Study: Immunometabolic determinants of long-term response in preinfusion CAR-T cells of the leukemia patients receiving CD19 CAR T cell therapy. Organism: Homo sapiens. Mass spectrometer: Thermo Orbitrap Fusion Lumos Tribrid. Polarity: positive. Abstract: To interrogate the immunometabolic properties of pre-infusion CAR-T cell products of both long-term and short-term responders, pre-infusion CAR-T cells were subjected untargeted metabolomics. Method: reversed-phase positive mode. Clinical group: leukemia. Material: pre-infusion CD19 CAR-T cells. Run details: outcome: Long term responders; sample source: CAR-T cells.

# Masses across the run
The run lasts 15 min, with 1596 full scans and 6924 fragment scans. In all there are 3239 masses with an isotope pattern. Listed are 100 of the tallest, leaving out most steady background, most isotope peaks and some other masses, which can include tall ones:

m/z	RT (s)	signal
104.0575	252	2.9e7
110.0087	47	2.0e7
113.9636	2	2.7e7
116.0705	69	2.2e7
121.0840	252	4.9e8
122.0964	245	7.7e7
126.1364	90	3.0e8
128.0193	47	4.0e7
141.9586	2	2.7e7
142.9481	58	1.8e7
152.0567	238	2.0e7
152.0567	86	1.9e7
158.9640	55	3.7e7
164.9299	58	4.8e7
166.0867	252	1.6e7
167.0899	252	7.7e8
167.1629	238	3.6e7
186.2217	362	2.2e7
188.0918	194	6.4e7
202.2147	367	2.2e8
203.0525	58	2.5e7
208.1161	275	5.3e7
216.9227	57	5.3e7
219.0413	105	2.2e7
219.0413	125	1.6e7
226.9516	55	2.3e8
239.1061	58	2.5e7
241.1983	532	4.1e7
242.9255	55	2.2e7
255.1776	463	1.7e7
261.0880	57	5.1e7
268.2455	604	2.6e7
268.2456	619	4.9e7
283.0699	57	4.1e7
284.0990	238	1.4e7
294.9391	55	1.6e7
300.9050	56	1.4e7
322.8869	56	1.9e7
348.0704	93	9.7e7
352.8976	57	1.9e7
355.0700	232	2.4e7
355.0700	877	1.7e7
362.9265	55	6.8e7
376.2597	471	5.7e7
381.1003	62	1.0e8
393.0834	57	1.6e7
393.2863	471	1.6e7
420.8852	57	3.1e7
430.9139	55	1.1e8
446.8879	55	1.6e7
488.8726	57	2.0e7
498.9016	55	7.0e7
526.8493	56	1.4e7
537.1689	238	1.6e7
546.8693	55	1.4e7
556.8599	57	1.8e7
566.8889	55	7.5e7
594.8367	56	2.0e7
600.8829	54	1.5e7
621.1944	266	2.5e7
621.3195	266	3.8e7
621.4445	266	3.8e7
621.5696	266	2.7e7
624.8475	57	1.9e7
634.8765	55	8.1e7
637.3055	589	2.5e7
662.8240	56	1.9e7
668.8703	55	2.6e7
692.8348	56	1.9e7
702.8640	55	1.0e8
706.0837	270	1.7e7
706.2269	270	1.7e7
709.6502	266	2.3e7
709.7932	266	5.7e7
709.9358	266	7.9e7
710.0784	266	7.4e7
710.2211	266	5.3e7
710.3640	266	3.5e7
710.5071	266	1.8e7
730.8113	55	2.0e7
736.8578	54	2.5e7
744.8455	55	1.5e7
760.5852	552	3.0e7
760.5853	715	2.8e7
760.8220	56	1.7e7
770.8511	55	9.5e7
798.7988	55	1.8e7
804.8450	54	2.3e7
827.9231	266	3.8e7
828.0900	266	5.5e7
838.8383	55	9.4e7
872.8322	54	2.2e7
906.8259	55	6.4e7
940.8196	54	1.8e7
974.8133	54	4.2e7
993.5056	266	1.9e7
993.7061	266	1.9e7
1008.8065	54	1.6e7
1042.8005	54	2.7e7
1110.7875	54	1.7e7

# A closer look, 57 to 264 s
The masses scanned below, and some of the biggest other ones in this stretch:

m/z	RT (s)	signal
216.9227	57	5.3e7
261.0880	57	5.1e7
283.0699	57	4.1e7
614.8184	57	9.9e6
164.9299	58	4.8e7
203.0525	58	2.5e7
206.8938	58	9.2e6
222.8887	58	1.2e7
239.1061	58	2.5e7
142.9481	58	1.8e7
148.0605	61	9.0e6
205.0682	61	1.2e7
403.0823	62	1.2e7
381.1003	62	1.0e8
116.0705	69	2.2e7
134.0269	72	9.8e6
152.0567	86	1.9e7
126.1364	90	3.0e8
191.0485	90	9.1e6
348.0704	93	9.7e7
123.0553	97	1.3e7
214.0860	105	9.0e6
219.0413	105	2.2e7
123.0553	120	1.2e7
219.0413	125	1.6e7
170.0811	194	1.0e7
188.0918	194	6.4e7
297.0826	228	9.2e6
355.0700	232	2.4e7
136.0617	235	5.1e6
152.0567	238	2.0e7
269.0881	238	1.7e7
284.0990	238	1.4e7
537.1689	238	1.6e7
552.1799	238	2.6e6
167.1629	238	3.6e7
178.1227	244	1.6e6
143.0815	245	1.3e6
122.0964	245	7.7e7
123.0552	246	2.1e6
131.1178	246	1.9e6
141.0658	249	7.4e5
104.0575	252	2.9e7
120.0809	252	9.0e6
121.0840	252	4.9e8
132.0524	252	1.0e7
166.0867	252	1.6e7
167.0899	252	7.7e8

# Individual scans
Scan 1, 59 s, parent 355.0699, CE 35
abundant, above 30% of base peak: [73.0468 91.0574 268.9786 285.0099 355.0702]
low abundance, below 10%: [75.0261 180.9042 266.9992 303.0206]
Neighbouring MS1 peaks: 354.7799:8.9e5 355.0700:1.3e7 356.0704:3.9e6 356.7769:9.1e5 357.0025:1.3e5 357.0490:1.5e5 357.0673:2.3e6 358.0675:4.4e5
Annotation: Reads as siloxane background ion.

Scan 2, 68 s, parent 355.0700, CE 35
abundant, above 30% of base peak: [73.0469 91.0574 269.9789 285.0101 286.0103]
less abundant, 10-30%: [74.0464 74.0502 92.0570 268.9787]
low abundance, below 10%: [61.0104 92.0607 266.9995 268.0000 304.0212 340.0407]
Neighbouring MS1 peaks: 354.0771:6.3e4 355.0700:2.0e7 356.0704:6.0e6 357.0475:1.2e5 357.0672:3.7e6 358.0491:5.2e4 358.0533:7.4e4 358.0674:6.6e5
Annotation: Reads as siloxane background ion. This scan alone may not settle the call.

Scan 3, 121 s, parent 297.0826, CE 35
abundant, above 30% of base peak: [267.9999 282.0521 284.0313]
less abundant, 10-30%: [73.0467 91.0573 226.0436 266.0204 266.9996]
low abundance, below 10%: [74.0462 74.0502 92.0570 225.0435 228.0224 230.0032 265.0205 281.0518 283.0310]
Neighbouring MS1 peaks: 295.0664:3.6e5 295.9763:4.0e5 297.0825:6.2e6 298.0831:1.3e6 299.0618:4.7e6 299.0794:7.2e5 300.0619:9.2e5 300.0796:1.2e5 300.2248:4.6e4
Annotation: Reads as metal adduct ion.

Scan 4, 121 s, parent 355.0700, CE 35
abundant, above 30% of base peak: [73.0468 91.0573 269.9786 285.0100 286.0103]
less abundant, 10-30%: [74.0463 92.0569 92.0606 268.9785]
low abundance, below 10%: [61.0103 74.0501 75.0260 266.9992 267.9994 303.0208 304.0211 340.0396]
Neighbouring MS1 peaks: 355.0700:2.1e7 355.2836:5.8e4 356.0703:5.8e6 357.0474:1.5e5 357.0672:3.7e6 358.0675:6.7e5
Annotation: Reads as siloxane background ion. This scan alone may not settle the call.

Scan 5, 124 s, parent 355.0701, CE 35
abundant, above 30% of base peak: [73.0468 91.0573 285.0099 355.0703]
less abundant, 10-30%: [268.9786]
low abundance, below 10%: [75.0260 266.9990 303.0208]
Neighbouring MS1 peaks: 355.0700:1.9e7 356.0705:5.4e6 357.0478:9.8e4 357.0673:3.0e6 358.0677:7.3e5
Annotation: Reads as siloxane background ion.

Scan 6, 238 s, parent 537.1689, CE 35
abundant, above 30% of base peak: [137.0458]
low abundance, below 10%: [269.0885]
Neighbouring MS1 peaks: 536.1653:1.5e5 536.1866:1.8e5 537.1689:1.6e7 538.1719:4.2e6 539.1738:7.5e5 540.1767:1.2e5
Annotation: The ion is C20H25N8O10+. Class: Purine nucleosides.
Assigned peaks: 137.0458 C5H5N4O+

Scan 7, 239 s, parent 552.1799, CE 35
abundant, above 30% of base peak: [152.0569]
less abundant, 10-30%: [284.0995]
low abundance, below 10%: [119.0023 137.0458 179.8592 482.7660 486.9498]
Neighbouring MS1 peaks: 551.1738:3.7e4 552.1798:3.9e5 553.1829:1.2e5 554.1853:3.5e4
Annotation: Not annotated.

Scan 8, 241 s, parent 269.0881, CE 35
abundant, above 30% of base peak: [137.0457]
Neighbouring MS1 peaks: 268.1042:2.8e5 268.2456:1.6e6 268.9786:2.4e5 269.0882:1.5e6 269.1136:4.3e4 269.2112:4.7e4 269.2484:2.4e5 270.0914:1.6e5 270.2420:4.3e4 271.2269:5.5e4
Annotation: Tentatively Inosine, O=c1nc[nH]c2c1ncn2C1OC(CO)C(O)C1O (C10H12N4O5, [M+H]+).
Chance of each structure for C10H12N4O5 [M+H]+: Inosine, O=c1nc[nH]c2c1ncn2C1OC(CO)C(O)C1O: 0.63 | Allopurinol riboside, OCC1OC(n2ncc3c(O)ncnc32)C(O)C1O: 0.09 | something else: 0.28
Assigned peaks: 137.0457 C5H5N4O+

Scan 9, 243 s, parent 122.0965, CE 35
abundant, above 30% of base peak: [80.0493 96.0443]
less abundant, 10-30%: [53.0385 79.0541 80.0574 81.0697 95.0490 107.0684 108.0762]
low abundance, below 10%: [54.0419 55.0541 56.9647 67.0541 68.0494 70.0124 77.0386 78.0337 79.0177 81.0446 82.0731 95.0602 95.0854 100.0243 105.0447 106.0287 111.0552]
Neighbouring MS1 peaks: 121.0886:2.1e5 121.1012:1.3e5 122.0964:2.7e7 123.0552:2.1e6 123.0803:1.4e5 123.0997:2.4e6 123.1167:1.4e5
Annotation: The ion is C8H12N+.
Assigned peaks: 81.0697 C6H9+ (C2H3N lost) | 80.0493 C5H6N+ (C3H6 lost) | 79.0541 C6H7+ (C2H5N lost) | 78.0337 C5H4N+ (C3H8 lost) | 67.0541 C5H7+ (C3H5N lost) | 53.0385 C4H5+ (C4H7N lost)

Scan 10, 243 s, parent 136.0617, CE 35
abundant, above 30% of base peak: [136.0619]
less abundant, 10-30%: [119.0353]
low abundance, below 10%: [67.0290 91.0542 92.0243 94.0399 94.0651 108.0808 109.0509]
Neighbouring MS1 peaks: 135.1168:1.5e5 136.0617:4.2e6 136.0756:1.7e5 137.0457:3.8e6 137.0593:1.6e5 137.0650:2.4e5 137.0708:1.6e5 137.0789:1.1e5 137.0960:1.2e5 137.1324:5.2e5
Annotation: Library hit: Adenine; C5H5N5; [M+H]+; Nc1ncnc2[nH]cnc12. No standard was run, so an isomer is possible.
Assigned peaks: 136.0619 C5H6N5+ (precursor) | 119.0353 C5H3N4+ (NH3 lost) | 109.0509 C4H5N4+ (HCN lost) | 94.0399 C4H4N3+ (CH2N2 lost) | 92.0243 C4H2N3+ (CH4N2 lost) | 67.0290 C3H3N2+ (C2H3N3 lost)

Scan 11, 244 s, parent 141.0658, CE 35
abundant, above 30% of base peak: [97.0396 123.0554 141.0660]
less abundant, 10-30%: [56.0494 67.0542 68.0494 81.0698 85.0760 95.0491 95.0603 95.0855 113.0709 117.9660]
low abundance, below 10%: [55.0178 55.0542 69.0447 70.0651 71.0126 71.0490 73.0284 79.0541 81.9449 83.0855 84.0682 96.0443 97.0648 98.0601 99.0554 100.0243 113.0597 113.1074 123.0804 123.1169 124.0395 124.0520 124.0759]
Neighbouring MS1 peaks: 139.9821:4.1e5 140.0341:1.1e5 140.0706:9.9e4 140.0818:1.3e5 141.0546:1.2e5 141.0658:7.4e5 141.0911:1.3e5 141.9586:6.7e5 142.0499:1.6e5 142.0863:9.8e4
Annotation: The ion is C6H9N2O2+.
Assigned peaks: 141.0660 C6H9N2O2+ (precursor) | 124.0395 C6H6NO2+ (NH3 lost) | 123.0554 C6H7N2O+ (H2O lost) | 113.0709 C5H9N2O+ (CO lost) | 99.0554 C4H7N2O+ (C2H2O lost) | 98.0601 C5H8NO+ (HNCO lost) | 97.0396 C4H5N2O+ (C2H4O lost) | 96.0443 C5H6NO+ (CH3NO lost) | 95.0603 C5H7N2+ (CH2O2 lost) | 85.0760 C4H9N2+ (C2O2 lost) | 73.0284 C3H5O2+ (C3H4N2 lost) | 71.0490 C4H7O+ (C2H2N2O lost) | 71.0126 C3H3O2+ (C3H6N2 lost) | 70.0651 C4H8N+ (C2HNO2 lost) | 69.0447 C3H5N2+ (C3H4O2 lost) | 68.0494 C4H6N+ (C2H3NO2 lost) | 67.0542 C5H7+ (CH2N2O2 lost) | 56.0494 C3H6N+ (C3H3NO2 lost) | 55.0542 C4H7+ (C2H2N2O2 lost) | 55.0178 C3H3O+ (C3H6N2O lost)

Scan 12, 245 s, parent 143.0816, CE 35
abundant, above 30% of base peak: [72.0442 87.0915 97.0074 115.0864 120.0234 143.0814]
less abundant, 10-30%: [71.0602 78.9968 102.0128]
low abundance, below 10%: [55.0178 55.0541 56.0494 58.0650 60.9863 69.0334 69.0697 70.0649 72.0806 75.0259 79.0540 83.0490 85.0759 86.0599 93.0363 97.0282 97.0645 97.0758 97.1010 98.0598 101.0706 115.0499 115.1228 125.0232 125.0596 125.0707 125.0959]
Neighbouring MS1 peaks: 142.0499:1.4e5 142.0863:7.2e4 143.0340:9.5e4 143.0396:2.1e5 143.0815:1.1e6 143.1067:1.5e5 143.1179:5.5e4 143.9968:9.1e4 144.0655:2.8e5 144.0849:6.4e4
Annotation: The ion is C6H11N2O2+.
Chance of each structure for C6H10N2O2 [M+H]+: piperazine-1,4-dicarbaldehyde, O=CN1CCN(C=O)CC1: 0.17 | 2-methyl-3-oxopiperazine-1-carbaldehyde, CC1C(=O)NCCN1C=O: 0.09 | Cyclo(-Ala-Ala), CC1NC(=O)C(C)NC1=O: 0.04 | something else: 0.70
Assigned peaks: 143.0814 C6H11N2O2+ (precursor) | 125.0707 C6H9N2O+ (H2O lost) | 115.0864 C5H11N2O+ (CO lost) | 98.0598 C5H8NO+ (CH3NO lost) | 97.0758 C5H9N2+ (CH2O2 lost) | 87.0915 C4H11N2+ (C2O2 lost) | 86.0599 C4H8NO+ (C2H3NO lost) | 72.0442 C3H6NO+ (C3H5NO lost) | 71.0602 C3H7N2+ (C3H4O2 lost) | 70.0649 C4H8N+ (C2H3NO2 lost) | 69.0697 C5H9+ (CH2N2O2 lost) | 55.0541 C4H7+ (C2H4N2O2 lost)

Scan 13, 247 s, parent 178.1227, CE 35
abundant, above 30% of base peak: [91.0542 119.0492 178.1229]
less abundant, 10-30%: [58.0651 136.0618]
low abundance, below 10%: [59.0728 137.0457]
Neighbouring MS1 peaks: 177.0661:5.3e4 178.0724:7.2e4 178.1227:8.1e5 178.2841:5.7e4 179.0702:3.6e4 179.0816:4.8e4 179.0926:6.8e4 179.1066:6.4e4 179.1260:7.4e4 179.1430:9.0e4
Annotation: The ion is C11H16NO+.
Chance of each structure for C11H16NO [M]+: (3-formylphenyl)methyl-trimethylazanium, C[N+](C)(C)Cc1cccc(C=O)c1: 0.34 | (2-formylphenyl)methyl-trimethylazanium, C[N+](C)(C)Cc1ccccc1C=O: 0.27 | trimethyl(phenacyl)azanium, C[N+](C)(C)CC(=O)c1ccccc1: 0.16 | (4-formylphenyl)methyl-trimethylazanium, C[N+](C)(C)Cc1ccc(C=O)cc1: 0.04 | something else: 0.19
Assigned peaks: 178.1229 C11H16NO+ (precursor) | 119.0492 C8H7O+ (C3H9N lost) | 91.0542 C7H7+ (C4H9NO lost) | 58.0651 C3H8N+

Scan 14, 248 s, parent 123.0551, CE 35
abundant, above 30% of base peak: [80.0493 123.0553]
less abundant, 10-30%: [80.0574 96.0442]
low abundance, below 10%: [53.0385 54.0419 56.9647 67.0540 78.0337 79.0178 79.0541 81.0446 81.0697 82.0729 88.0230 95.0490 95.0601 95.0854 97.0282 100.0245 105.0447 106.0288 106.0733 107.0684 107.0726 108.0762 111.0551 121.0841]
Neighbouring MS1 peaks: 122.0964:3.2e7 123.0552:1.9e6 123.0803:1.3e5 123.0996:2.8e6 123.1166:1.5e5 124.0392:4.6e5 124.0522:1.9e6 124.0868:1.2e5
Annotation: Formula C6H6N2O, ion [M+H]+. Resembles Nicotinamide (NC(=O)c1cccnc1) but not peak for peak; possibly an isomer. Ambiguous: Isonicotinamide (NC(=O)c1ccncc1) fits too.
Assigned peaks: 123.0553 C6H7N2O+ (precursor) | 106.0288 C6H4NO+ (NH3 lost) | 105.0447 C6H5N2+ (H2O lost) | 96.0442 C5H6NO+ (HCN lost) | 80.0493 C5H6N+ (HNCO lost) | 78.0337 C5H4N+ (CH3NO lost) | 53.0385 C4H5+ (C2H2N2O lost)

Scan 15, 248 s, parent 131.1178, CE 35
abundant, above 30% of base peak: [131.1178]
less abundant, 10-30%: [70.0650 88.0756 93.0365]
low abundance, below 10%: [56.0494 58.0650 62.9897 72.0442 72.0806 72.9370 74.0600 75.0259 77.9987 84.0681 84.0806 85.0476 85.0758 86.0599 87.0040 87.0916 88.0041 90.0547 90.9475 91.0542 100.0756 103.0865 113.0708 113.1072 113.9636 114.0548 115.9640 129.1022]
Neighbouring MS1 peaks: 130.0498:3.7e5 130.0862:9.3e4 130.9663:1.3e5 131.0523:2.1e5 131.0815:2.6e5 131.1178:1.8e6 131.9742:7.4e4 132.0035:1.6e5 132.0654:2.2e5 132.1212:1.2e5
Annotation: The ion is C6H15N2O+. Class: Diazinanes. May be an in-source fragment.
Assigned peaks: 131.1178 C6H15N2O+ (precursor) | 113.1072 C6H13N2+ (H2O lost) | 103.0865 C4H11N2O+ (C2H4 lost) | 88.0756 C4H10NO+ (C2H5N lost) | 87.0916 C4H11N2+ (C2H4O lost) | 86.0599 C4H8NO+ (C2H7N lost) | 85.0758 C4H9N2+ (C2H6O lost) | 84.0806 C5H10N+ (CH5NO lost) | 74.0600 C3H8NO+ (C3H7N lost) | 72.0806 C4H10N+ (C2H5NO lost) | 72.0442 C3H6NO+ (C3H9N lost) | 70.0650 C4H8N+ (C2H7NO lost) | 58.0650 C3H8N+ (C3H7NO lost) | 56.0494 C3H6N+ (C3H9NO lost)

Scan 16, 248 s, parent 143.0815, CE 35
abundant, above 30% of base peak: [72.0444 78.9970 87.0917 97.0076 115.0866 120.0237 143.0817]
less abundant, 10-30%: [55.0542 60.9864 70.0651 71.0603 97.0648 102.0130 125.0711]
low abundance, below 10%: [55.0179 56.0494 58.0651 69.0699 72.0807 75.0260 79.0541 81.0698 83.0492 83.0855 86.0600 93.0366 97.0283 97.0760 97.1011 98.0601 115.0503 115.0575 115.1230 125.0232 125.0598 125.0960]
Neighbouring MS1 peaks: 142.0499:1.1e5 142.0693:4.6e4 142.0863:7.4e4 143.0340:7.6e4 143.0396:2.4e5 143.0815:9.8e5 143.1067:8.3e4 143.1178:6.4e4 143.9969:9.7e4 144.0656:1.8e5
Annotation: The ion is C6H11N2O2+.
Chance of each structure for C6H10N2O2 [M+H]+: piperazine-1,4-dicarbaldehyde, O=CN1CCN(C=O)CC1: 0.17 | 2-methyl-3-oxopiperazine-1-carbaldehyde, CC1C(=O)NCCN1C=O: 0.09 | Cyclo(-Ala-Ala), CC1NC(=O)C(C)NC1=O: 0.04 | something else: 0.70
Assigned peaks: 143.0817 C6H11N2O2+ (precursor) | 125.0711 C6H9N2O+ (H2O lost) | 115.0866 C5H11N2O+ (CO lost) | 98.0601 C5H8NO+ (CH3NO lost) | 97.0760 C5H9N2+ (CH2O2 lost) | 87.0917 C4H11N2+ (C2O2 lost) | 86.0600 C4H8NO+ (C2H3NO lost) | 72.0444 C3H6NO+ (C3H5NO lost) | 71.0603 C3H7N2+ (C3H4O2 lost) | 70.0651 C4H8N+ (C2H3NO2 lost) | 55.0542 C4H7+ (C2H4N2O2 lost)

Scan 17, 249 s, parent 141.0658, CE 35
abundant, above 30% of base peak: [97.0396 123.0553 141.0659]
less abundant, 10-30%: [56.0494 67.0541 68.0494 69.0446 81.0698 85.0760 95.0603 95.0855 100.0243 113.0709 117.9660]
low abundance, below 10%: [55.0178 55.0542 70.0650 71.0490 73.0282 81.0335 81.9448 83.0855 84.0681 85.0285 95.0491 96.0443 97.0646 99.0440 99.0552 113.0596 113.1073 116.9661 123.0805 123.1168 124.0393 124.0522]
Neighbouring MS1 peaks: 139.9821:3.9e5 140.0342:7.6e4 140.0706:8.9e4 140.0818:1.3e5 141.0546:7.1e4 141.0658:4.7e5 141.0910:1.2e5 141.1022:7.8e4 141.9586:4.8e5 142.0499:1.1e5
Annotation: The ion is C6H9N2O2+.
Assigned peaks: 141.0659 C6H9N2O2+ (precursor) | 124.0393 C6H6NO2+ (NH3 lost) | 123.0553 C6H7N2O+ (H2O lost) | 113.0709 C5H9N2O+ (CO lost) | 99.0552 C4H7N2O+ (C2H2O lost) | 97.0396 C4H5N2O+ (C2H4O lost) | 96.0443 C5H6NO+ (CH3NO lost) | 95.0603 C5H7N2+ (CH2O2 lost) | 85.0760 C4H9N2+ (C2O2 lost) | 85.0285 C4H5O2+ (C2H4N2 lost) | 81.0335 C5H5O+ (CH4N2O lost) | 73.0282 C3H5O2+ (C3H4N2 lost) | 71.0490 C4H7O+ (C2H2N2O lost) | 70.0650 C4H8N+ (C2HNO2 lost) | 69.0446 C3H5N2+ (C3H4O2 lost) | 68.0494 C4H6N+ (C2H3NO2 lost) | 67.0541 C5H7+ (CH2N2O2 lost) | 56.0494 C3H6N+ (C3H3NO2 lost) | 55.0542 C4H7+ (C2H2N2O2 lost) | 55.0178 C3H3O+ (C3H6N2O lost)

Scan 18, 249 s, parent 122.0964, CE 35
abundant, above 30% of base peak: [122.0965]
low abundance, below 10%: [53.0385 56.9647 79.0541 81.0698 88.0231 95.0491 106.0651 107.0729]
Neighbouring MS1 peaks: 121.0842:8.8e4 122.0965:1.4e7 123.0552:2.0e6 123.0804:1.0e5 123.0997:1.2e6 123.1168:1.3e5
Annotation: C8H12N+; most likely C8H11N as [M+H]+. No structure assigned.
Chance of each structure for C8H11N [M+H]+: 2,4,6-Trimethylpyridine, Cc1cc(C)nc(C)c1: 0.32 | 2,3,6-trimethylpyridine, Cc1ccc(C)c(C)n1: 0.06 | something else: 0.62
Assigned peaks: 122.0965 C8H12N+ (precursor) | 107.0729 C7H9N+• | 106.0651 C7H8N+ (CH4 lost) | 81.0698 C6H9+ (C2H3N lost) | 79.0541 C6H7+ (C2H5N lost) | 53.0385 C4H5+ (C4H7N lost)

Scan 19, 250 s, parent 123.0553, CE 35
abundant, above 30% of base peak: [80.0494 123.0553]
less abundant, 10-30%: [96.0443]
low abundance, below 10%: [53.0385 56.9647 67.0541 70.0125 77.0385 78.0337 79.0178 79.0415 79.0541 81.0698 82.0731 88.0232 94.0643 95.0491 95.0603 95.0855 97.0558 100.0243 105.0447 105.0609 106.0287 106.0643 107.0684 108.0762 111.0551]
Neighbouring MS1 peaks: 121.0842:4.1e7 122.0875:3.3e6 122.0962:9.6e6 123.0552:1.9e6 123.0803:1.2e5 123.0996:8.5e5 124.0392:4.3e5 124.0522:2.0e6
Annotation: Formula C6H6N2O, ion [M+H]+. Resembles Nicotinamide (NC(=O)c1cccnc1) but not peak for peak; possibly an isomer. Ambiguous: Isonicotinamide (NC(=O)c1ccncc1) fits too.
Assigned peaks: 123.0553 C6H7N2O+ (precursor) | 106.0287 C6H4NO+ (NH3 lost) | 105.0447 C6H5N2+ (H2O lost) | 96.0443 C5H6NO+ (HCN lost) | 80.0494 C5H6N+ (HNCO lost) | 78.0337 C5H4N+ (CH3NO lost) | 53.0385 C4H5+ (C2H2N2O lost)

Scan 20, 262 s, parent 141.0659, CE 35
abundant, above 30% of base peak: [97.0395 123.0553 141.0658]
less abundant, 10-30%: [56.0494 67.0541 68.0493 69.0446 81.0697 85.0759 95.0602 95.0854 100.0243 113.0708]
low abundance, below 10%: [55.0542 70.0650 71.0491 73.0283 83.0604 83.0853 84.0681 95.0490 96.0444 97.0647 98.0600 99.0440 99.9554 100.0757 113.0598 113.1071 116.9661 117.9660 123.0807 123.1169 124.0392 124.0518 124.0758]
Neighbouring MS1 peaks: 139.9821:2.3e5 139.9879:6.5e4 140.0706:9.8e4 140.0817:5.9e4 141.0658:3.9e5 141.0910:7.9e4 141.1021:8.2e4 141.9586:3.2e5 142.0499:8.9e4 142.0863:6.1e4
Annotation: The ion is C6H9N2O2+.
Assigned peaks: 141.0658 C6H9N2O2+ (precursor) | 124.0392 C6H6NO2+ (NH3 lost) | 123.0553 C6H7N2O+ (H2O lost) | 113.0708 C5H9N2O+ (CO lost) | 99.0440 C5H7O2+ (CH2N2 lost) | 98.0600 C5H8NO+ (HNCO lost) | 97.0395 C4H5N2O+ (C2H4O lost) | 96.0444 C5H6NO+ (CH3NO lost) | 95.0602 C5H7N2+ (CH2O2 lost) | 85.0759 C4H9N2+ (C2O2 lost) | 83.0604 C4H7N2+ (C2H2O2 lost) | 73.0283 C3H5O2+ (C3H4N2 lost) | 71.0491 C4H7O+ (C2H2N2O lost) | 70.0650 C4H8N+ (C2HNO2 lost) | 69.0446 C3H5N2+ (C3H4O2 lost) | 68.0493 C4H6N+ (C2H3NO2 lost) | 67.0541 C5H7+ (CH2N2O2 lost) | 56.0494 C3H6N+ (C3H3NO2 lost) | 55.0542 C4H7+ (C2H2N2O2 lost)

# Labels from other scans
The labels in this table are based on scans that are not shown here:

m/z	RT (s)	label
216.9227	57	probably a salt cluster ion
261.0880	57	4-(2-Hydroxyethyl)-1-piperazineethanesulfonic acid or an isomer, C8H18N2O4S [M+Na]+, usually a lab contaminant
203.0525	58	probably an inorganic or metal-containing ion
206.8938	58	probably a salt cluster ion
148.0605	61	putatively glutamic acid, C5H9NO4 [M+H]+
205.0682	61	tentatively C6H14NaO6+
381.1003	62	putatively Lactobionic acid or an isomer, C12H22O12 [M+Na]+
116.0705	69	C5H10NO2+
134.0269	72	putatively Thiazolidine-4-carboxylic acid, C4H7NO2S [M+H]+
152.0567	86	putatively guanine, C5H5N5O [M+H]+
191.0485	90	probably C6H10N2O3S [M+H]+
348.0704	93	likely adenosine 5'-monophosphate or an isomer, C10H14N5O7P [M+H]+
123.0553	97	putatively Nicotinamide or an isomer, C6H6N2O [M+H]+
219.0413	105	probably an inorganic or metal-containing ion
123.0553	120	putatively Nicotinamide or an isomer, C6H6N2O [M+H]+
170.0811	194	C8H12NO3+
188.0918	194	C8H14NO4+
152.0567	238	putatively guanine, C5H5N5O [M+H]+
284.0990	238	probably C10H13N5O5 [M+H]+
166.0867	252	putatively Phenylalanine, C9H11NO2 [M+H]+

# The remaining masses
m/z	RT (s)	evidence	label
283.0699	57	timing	probably [M+2Na-H]+ of the molecule that gives 261.0880 (C8H18N2O4S), usually a lab contaminant
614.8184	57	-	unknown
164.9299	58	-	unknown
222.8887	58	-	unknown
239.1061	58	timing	probably [M+H]+ of the molecule that gives 261.0880 (C8H18N2O4S), usually a lab contaminant
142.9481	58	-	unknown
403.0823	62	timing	probably [M+2Na-H]+ of the molecule that gives 381.1003 (putatively Lactobionic acid or an isomer)
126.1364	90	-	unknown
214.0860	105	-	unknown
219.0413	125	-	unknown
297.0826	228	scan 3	probably a metal adduct ion
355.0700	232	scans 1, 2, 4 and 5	probably a siloxane background ion
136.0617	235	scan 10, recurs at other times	putatively Adenine, C5H5N5 [M+H]+ (perhaps background, or a peak's tail)
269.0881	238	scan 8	tentatively Inosine, C10H12N4O5 [M+H]+
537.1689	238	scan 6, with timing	probably [2M+H]+ of the molecule that gives 269.0881 (tentatively Inosine)
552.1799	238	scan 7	unknown
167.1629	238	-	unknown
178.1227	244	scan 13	C11H16NO+
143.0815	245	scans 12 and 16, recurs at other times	C6H11N2O2+ (perhaps background, or a peak's tail)
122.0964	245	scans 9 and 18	probably C8H11N [M+H]+
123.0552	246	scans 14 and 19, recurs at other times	tentatively Nicotinamide or an isomer, C6H6N2O [M+H]+ (perhaps background, or a peak's tail)
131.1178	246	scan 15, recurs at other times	C6H15N2O+ (perhaps background, or a peak's tail)
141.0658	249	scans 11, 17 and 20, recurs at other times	C6H9N2O2+ (perhaps background, or a peak's tail)
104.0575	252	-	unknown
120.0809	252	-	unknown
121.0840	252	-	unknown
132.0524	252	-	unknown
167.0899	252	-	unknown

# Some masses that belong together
- At 57 s, 3 masses probably come from one molecule, 4-(2-Hydroxyethyl)-1-piperazineethanesulfonic acid or an isomer (C8H18N2O4S), usually a lab contaminant: 261.0880 [M+Na]+, 239.1061 [M+H]+ and 283.0699 [M+2Na-H]+.
- At 62 s, 2 masses probably come from one molecule, putatively Lactobionic acid or an isomer (C12H22O12): 381.1003 [M+Na]+ and 403.0823 [M+2Na-H]+.
- At 238 s, 2 masses probably come from one molecule, tentatively Inosine (C10H12N4O5): 269.0881 [M+H]+ and 537.1689 [2M+H]+.